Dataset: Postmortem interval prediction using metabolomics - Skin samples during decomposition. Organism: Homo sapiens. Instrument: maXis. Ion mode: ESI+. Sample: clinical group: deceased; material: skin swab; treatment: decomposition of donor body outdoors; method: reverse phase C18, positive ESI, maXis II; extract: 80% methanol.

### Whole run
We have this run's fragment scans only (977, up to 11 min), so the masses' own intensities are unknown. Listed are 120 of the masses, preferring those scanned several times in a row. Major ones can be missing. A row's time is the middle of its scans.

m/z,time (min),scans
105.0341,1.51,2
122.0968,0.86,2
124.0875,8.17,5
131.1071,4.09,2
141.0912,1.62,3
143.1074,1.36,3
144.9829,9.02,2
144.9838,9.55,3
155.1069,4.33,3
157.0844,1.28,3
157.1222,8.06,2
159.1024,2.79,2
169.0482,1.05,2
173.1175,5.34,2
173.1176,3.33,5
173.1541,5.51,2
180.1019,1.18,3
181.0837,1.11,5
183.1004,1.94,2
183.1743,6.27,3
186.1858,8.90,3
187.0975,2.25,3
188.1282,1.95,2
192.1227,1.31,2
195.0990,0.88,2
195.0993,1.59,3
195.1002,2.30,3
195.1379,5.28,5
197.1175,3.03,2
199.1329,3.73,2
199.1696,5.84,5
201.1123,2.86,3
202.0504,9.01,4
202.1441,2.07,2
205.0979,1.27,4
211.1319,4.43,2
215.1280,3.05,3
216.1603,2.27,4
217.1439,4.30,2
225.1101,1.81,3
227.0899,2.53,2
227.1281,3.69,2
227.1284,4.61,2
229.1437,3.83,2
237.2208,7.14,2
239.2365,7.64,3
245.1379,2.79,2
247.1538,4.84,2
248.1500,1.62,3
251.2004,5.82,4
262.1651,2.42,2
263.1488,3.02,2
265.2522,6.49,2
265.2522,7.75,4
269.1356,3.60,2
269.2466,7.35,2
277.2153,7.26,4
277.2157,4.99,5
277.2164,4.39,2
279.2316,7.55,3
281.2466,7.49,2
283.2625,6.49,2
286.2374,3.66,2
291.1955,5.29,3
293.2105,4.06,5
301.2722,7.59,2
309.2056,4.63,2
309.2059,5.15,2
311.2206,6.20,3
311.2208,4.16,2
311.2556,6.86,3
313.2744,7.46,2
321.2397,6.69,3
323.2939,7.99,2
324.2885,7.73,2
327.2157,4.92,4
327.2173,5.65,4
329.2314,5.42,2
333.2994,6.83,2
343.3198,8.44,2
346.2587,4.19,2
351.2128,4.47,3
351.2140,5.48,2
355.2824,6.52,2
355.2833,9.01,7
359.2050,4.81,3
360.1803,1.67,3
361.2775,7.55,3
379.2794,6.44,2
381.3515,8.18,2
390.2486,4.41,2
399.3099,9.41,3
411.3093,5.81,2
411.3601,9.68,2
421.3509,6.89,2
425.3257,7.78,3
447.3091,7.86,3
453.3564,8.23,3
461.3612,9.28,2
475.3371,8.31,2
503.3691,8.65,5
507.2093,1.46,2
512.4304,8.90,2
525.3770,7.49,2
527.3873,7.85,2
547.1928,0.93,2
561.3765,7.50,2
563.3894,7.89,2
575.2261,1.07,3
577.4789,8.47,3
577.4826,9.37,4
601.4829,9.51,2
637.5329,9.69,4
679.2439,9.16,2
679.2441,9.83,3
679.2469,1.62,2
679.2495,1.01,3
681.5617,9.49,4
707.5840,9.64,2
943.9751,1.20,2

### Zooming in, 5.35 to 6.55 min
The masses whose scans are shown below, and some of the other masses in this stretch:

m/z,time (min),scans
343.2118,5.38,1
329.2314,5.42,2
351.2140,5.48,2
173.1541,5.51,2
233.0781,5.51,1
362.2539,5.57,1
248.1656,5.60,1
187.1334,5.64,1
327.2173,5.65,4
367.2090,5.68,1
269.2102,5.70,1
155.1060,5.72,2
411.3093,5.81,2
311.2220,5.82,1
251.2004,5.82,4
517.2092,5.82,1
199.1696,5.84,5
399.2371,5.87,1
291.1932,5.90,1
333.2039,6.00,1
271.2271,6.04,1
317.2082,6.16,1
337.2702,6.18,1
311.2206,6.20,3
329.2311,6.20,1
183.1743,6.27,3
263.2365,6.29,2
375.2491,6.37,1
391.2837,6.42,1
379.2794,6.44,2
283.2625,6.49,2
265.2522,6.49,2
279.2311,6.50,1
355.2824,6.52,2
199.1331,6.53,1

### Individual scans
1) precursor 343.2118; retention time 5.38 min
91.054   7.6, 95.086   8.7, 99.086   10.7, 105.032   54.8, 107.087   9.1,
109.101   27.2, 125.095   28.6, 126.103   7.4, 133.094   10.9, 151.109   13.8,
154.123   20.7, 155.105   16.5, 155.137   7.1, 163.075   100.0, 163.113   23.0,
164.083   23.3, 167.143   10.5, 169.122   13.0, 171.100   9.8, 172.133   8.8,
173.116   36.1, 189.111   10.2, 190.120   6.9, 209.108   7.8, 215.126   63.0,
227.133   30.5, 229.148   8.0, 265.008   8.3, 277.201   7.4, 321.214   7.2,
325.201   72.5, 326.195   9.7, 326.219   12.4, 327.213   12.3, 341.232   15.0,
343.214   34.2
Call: Losses from the precursor: H2O to 325.201. Small ions: 107.087 C8H11+, 95.086 C7H11+.

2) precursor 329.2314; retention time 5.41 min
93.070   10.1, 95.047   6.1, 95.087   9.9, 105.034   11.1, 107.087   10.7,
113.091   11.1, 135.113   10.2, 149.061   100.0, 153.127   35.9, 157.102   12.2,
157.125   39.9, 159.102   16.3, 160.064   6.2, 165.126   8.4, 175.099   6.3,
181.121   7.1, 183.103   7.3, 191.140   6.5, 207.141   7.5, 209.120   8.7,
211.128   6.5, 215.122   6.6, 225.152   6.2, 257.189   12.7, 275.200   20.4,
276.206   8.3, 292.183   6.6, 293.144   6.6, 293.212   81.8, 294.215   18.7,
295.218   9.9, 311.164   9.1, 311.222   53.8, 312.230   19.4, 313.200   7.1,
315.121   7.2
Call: Likely formula C18H32O5 ([M+H]+, ion C18H33O5+). (p = 0.80).
Fragment ions: 93.070 C7H9+; 95.047 C6H7O+; 95.087 C7H11+; 105.034 C7H5O+; 107.087 C8H11+; 149.061 C9H9O2+; 153.127 C10H17O+ loss of C8H16O4; 157.102 C12H13+; 159.102 C8H15O3+ loss of C10H18O2; 165.126 C11H17O+ loss of C7H16O4; 181.121 C11H17O2+ loss of C7H16O3; 183.103 C10H15O3+ loss of C8H18O2; 257.189 C18H25O+; 275.200 C18H27O2+ loss of 3 H2O; 293.212 C18H29O3+ loss of 2 H2O; 311.222 C18H31O4+ loss of H2O; 313.200 C17H29O5+ loss of CH4

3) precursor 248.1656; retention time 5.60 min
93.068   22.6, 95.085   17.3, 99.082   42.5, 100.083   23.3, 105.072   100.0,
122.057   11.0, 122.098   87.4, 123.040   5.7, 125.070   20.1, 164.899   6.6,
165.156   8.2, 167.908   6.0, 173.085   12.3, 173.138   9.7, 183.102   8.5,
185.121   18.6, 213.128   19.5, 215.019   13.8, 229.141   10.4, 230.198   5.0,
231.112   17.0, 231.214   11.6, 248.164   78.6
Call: Best ion formula, uncertain: C15H22NO2+. A better scan would help confirm this. (p = 0.87).
Fragment ions: 93.068 C7H9+ loss of C8H13NO2; 95.085 C7H11+ loss of C8H11NO2; 99.082 C6H11O+ loss of C9H11NO; 122.098 C8H12N+ loss of C7H10O2; 213.128 C15H17O+ loss of H2O + NH3; 248.164 C15H22NO2+ (precursor)

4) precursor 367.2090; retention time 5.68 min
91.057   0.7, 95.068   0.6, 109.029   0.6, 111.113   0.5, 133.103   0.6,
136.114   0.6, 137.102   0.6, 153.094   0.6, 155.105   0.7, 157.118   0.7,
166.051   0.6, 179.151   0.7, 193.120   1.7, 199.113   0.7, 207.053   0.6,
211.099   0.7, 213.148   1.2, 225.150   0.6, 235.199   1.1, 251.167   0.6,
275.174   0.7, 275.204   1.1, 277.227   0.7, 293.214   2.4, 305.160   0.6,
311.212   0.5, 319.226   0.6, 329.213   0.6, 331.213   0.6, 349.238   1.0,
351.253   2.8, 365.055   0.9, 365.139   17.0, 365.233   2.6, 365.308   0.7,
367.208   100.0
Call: Best ion formula, uncertain: C18H32NaO6+. Another ion of the same compound would help confirm this.

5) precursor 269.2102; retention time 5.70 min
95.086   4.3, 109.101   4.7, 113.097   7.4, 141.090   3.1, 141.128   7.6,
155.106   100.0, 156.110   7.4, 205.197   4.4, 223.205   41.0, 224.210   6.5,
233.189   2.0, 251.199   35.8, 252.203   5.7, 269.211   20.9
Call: The ion is C16H29O3+. (p = 0.95).
Fragment ions: 95.086 C7H11+ loss of C9H18O3; 109.101 C8H13+ loss of C8H16O3; 113.097 C7H13O+ loss of C9H16O2; 141.128 C9H17O+ loss of C7H12O2; 155.106 C9H15O2+ loss of C7H14O; 205.197 C15H25+ loss of CH2O2 + H2O; 223.205 C15H27O+ loss of CH2O2; 251.199 C16H27O2+ loss of H2O; 269.211 C16H29O3+ (precursor)

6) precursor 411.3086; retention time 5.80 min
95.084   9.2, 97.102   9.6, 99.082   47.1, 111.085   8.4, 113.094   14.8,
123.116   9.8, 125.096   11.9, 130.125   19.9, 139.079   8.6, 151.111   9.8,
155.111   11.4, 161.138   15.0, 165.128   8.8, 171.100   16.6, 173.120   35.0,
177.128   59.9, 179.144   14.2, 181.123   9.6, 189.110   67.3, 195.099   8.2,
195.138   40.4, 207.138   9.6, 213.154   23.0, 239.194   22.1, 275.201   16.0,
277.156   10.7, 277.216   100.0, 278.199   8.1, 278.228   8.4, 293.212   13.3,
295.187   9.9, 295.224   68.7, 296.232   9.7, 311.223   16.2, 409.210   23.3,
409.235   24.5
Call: Best ion formula, uncertain: C24H43O5+. (p = 0.82).
Fragment ions: 97.102 C7H13+; 99.082 C6H11O+; 123.116 C9H15+; 125.096 C8H13O+; 151.111 C10H15O+; 165.128 C11H17O+; 171.100 C9H15O3+; 177.128 C12H17O+; 179.144 C12H19O+; 181.123 C11H17O2+; 195.138 C12H19O2+; 207.138 C13H19O2+; 277.216 C18H29O2+ loss of C6H14O3; 293.212 C18H29O3+ loss of C6H14O2; 295.187 C17H27O4+ loss of C7H16O; 295.224 C18H31O3+ loss of C6H12O2; 311.223 C18H31O4+ loss of C6H12O

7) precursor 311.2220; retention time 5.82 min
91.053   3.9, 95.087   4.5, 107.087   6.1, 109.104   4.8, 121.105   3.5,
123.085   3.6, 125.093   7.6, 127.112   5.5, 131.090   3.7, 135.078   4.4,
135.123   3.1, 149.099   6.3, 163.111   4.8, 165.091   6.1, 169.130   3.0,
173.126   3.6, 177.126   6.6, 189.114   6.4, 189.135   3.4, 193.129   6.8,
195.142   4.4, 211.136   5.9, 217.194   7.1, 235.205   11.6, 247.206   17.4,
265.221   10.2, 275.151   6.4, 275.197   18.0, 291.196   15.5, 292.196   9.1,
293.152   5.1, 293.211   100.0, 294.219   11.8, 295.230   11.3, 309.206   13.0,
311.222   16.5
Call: The ion is C18H31O4+. (p = 0.96).
Fragment ions: 95.087 C7H11+; 127.112 C8H15O+ loss of C10H16O3; 163.111 C11H15O+ loss of C7H16O3; 165.091 C10H13O2+ loss of C8H18O2; 177.126 C12H17O+ loss of C6H14O3; 189.114 C9H17O4+ loss of C9H14; 217.194 C16H25+ loss of C2H6O4; 235.205 C16H27O+ loss of C2H4O3; 247.206 C17H27O+ loss of CH2O2 + H2O; 293.211 C18H29O3+ loss of H2O; 311.222 C18H31O4+ (precursor)

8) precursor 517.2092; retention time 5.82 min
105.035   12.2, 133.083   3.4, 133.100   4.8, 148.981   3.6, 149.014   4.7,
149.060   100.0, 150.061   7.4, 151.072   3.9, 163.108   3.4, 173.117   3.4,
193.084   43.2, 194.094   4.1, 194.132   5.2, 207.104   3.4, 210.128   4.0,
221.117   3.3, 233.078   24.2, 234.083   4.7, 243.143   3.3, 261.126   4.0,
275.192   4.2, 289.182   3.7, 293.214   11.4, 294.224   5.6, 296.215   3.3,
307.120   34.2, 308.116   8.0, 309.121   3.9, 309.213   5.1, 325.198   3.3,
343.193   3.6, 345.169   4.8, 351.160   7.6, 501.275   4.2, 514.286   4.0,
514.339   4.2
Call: Best ion formula, uncertain: C27H33O10+. A better scan would help confirm this. (p = 0.83).
Fragment ions: 133.100 C10H13+; 149.060 C9H9O2+; 193.084 C11H13O3+; 261.126 C19H17O+; 307.120 C16H19O6+; 345.169 C20H25O5+ loss of C7H8O5; 351.160 C22H23O4+ loss of C5H10O6
Ranked candidates for C27H32O10 [M+H]+: 0.11 O=C(CCCC(=O)OCCOCCOC(=O)c1ccccc1)OCCOCCOC(=O)c1ccccc1 (in silico); 0.89 none of these

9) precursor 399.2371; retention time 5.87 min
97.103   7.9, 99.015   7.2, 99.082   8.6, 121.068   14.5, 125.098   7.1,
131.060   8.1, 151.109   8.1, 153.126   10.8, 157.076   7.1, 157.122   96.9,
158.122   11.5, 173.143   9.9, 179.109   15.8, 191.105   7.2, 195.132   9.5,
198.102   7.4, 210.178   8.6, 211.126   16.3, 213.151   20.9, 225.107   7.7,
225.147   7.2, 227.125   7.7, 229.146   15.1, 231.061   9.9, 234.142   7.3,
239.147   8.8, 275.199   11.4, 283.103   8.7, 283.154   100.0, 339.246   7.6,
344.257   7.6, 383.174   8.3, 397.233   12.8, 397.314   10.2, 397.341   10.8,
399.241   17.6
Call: Small ions: 97.103 C7H13+.

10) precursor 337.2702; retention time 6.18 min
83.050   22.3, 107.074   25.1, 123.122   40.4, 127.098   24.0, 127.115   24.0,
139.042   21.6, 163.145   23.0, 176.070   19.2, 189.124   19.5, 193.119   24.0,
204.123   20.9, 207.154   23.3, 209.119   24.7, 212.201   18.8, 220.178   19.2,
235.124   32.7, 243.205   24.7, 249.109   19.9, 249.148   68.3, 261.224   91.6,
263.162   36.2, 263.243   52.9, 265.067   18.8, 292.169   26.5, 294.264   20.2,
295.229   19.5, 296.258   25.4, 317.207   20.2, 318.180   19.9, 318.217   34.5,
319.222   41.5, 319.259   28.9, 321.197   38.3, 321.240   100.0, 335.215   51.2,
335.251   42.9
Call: Best ion formula, uncertain: C21H37O3+. A better scan would help confirm this.

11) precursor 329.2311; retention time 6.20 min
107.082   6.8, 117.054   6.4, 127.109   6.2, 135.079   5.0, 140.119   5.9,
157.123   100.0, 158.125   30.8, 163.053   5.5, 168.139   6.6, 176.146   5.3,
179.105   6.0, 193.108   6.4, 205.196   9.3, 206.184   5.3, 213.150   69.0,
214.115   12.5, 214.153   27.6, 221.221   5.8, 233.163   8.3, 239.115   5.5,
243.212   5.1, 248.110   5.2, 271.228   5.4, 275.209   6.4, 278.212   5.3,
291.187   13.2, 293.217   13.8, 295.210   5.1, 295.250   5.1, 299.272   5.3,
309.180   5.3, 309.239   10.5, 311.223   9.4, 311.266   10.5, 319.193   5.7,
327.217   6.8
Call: Best ion formula, uncertain: C18H33O5+. (p = 0.80).
Fragment ions: 117.054 C5H9O3+; 135.079 C9H11O+; 157.123 C9H17O2+ loss of C9H16O3; 179.105 C11H15O2+; 193.108 C8H17O5+ loss of C10H16; 205.196 C15H25+ loss of C3H8O5; 213.150 C12H21O3+ loss of C6H12O2; 271.228 C16H31O3+ loss of C2H2O2; 311.223 C18H31O4+ loss of H2O

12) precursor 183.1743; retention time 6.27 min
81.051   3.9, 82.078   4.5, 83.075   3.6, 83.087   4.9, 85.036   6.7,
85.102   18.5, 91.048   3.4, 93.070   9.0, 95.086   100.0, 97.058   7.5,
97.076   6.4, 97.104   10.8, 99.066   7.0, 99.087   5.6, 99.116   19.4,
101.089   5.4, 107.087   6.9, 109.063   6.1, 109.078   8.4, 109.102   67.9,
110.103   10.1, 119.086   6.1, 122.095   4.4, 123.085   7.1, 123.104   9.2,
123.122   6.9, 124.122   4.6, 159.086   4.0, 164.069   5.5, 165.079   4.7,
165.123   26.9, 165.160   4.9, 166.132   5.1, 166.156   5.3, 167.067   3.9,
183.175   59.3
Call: Likely formula C12H22O ([M+H]+, ion C12H23O+). (p = 0.94).
Fragment ions: 83.087 C6H11+ loss of C6H12O; 85.102 C6H13+ loss of C6H10O; 93.070 C7H9+; 95.086 C7H11+ loss of C5H12O; 99.116 C7H15+ loss of C5H8O; 109.102 C8H13+ loss of C4H10O; 183.175 C12H23O+ (precursor)
Ranked candidates for C12H22O [M+H]+: 0.31 Geosmin, CC1CCCC2(C)CCCCC12O; 0.11 4a,8a-dimethyl-1,2,3,4,5,6,7,8-octahydronaphthalen-2-ol, CC12CCCCC1(C)CC(O)CC2; 0.58 none of these

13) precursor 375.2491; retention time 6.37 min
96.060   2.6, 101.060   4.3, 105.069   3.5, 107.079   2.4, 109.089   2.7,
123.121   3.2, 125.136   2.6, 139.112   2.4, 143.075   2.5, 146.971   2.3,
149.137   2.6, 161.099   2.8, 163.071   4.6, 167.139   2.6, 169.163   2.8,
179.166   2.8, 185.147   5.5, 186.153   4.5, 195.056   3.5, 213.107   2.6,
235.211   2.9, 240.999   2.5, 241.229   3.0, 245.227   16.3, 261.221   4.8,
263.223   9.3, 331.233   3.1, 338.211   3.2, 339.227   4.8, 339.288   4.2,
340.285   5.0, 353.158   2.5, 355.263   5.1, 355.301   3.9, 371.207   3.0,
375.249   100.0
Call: Best ion formula, uncertain: C21H36NaO4+. Another ion of the same compound would help confirm this.

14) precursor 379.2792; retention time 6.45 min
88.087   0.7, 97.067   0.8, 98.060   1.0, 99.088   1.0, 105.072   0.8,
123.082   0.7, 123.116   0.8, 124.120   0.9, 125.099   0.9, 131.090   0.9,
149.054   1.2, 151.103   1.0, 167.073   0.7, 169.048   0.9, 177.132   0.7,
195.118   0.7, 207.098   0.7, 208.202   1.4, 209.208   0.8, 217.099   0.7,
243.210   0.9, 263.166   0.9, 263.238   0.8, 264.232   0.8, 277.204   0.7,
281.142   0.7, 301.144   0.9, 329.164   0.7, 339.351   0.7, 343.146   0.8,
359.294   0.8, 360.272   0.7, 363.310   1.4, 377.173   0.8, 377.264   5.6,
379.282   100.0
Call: Small ions: 97.067 C6H9O+, 88.087 C3H10N3+.

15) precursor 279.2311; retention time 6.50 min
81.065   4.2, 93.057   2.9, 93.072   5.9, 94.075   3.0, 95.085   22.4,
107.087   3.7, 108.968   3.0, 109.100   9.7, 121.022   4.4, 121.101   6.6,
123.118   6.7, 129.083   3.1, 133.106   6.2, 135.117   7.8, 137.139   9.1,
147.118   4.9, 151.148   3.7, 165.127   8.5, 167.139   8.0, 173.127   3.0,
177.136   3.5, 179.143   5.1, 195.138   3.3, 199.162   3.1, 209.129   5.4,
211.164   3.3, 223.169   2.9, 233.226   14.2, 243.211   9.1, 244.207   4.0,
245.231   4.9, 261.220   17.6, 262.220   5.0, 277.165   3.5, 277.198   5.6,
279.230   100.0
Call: The ion is C18H31O2+. (p = 0.99).
Fragment ions: 93.072 C7H9+ loss of C11H22O2; 95.085 C7H11+ loss of C11H20O2; 107.087 C8H11+ loss of C10H20O2; 109.100 C8H13+ loss of C10H18O2; 121.101 C9H13+ loss of C9H18O2; 123.118 C9H15+ loss of C9H16O2; 135.117 C10H15+ loss of C8H16O2; 147.118 C11H15+ loss of C7H16O2; 151.148 C11H19+ loss of C7H12O2; 165.127 C11H17O+ loss of C7H14O; 179.143 C12H19O+ loss of C6H12O; 195.138 C12H19O2+ loss of C6H12; 223.169 C14H23O2+ loss of C4H8; 233.226 C17H29+ loss of CH2O2; 243.211 C18H27+ loss of 2 H2O; 261.220 C18H29O+ loss of H2O; 279.230 C18H31O2+ (precursor)

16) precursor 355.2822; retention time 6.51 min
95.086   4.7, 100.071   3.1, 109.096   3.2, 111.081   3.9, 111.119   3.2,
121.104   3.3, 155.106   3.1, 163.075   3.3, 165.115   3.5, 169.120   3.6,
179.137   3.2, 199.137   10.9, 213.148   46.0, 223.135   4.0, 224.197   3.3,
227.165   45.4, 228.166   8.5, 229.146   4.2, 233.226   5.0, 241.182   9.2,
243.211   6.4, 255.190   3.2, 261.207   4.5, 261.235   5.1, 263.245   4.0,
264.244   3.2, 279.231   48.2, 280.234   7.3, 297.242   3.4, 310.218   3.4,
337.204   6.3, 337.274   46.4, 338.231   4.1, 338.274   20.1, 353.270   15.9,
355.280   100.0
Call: Best ion formula, uncertain: C21H39O4+. (p = 0.57).
Fragment ions: 95.086 C7H11+; 111.081 C7H11O+; 155.106 C9H15O2+; 163.075 C10H11O2+; 213.148 C12H21O3+ loss of C9H18O; 227.165 C13H23O3+ loss of C8H16O; 229.146 C12H21O4+ loss of C9H18; 233.226 C17H29+ loss of C4H10O4; 241.182 C14H25O3+ loss of C7H14O; 243.211 C18H27+; 261.207 C14H29O4+ loss of C7H10; 279.231 C18H31O2+ loss of C3H8O2; 297.242 C18H33O3+ loss of C3H6O; 337.274 C21H37O3+ loss of H2O

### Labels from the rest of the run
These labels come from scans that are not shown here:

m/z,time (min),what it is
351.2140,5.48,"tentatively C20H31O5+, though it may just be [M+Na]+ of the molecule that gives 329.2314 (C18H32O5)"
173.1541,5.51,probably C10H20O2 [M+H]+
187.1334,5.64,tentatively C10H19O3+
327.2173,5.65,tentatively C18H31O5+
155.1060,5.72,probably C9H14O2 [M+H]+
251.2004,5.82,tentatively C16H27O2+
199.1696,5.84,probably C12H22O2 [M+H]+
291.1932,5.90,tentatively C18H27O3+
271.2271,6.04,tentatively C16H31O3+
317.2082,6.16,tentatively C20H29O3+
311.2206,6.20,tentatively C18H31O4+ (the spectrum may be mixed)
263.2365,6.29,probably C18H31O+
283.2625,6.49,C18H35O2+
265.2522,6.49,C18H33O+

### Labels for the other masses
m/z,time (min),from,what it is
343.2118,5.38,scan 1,not assigned
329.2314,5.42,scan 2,probably C18H32O5 [M+H]+
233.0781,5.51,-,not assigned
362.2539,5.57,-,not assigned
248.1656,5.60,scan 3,tentatively C15H22NO2+
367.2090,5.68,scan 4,tentatively C18H32NaO6+
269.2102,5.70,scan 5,C16H29O3+
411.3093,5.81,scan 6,tentatively C24H43O5+
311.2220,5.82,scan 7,C18H31O4+
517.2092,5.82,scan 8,tentatively C27H33O10+
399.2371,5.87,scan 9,not assigned
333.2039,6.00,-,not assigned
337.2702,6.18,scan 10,tentatively C21H37O3+
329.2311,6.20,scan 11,tentatively C18H33O5+
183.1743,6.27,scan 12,probably C12H22O [M+H]+
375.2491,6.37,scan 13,tentatively C21H36NaO4+
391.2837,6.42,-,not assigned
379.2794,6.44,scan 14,not assigned
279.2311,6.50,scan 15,C18H31O2+
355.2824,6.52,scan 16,tentatively C21H39O4+
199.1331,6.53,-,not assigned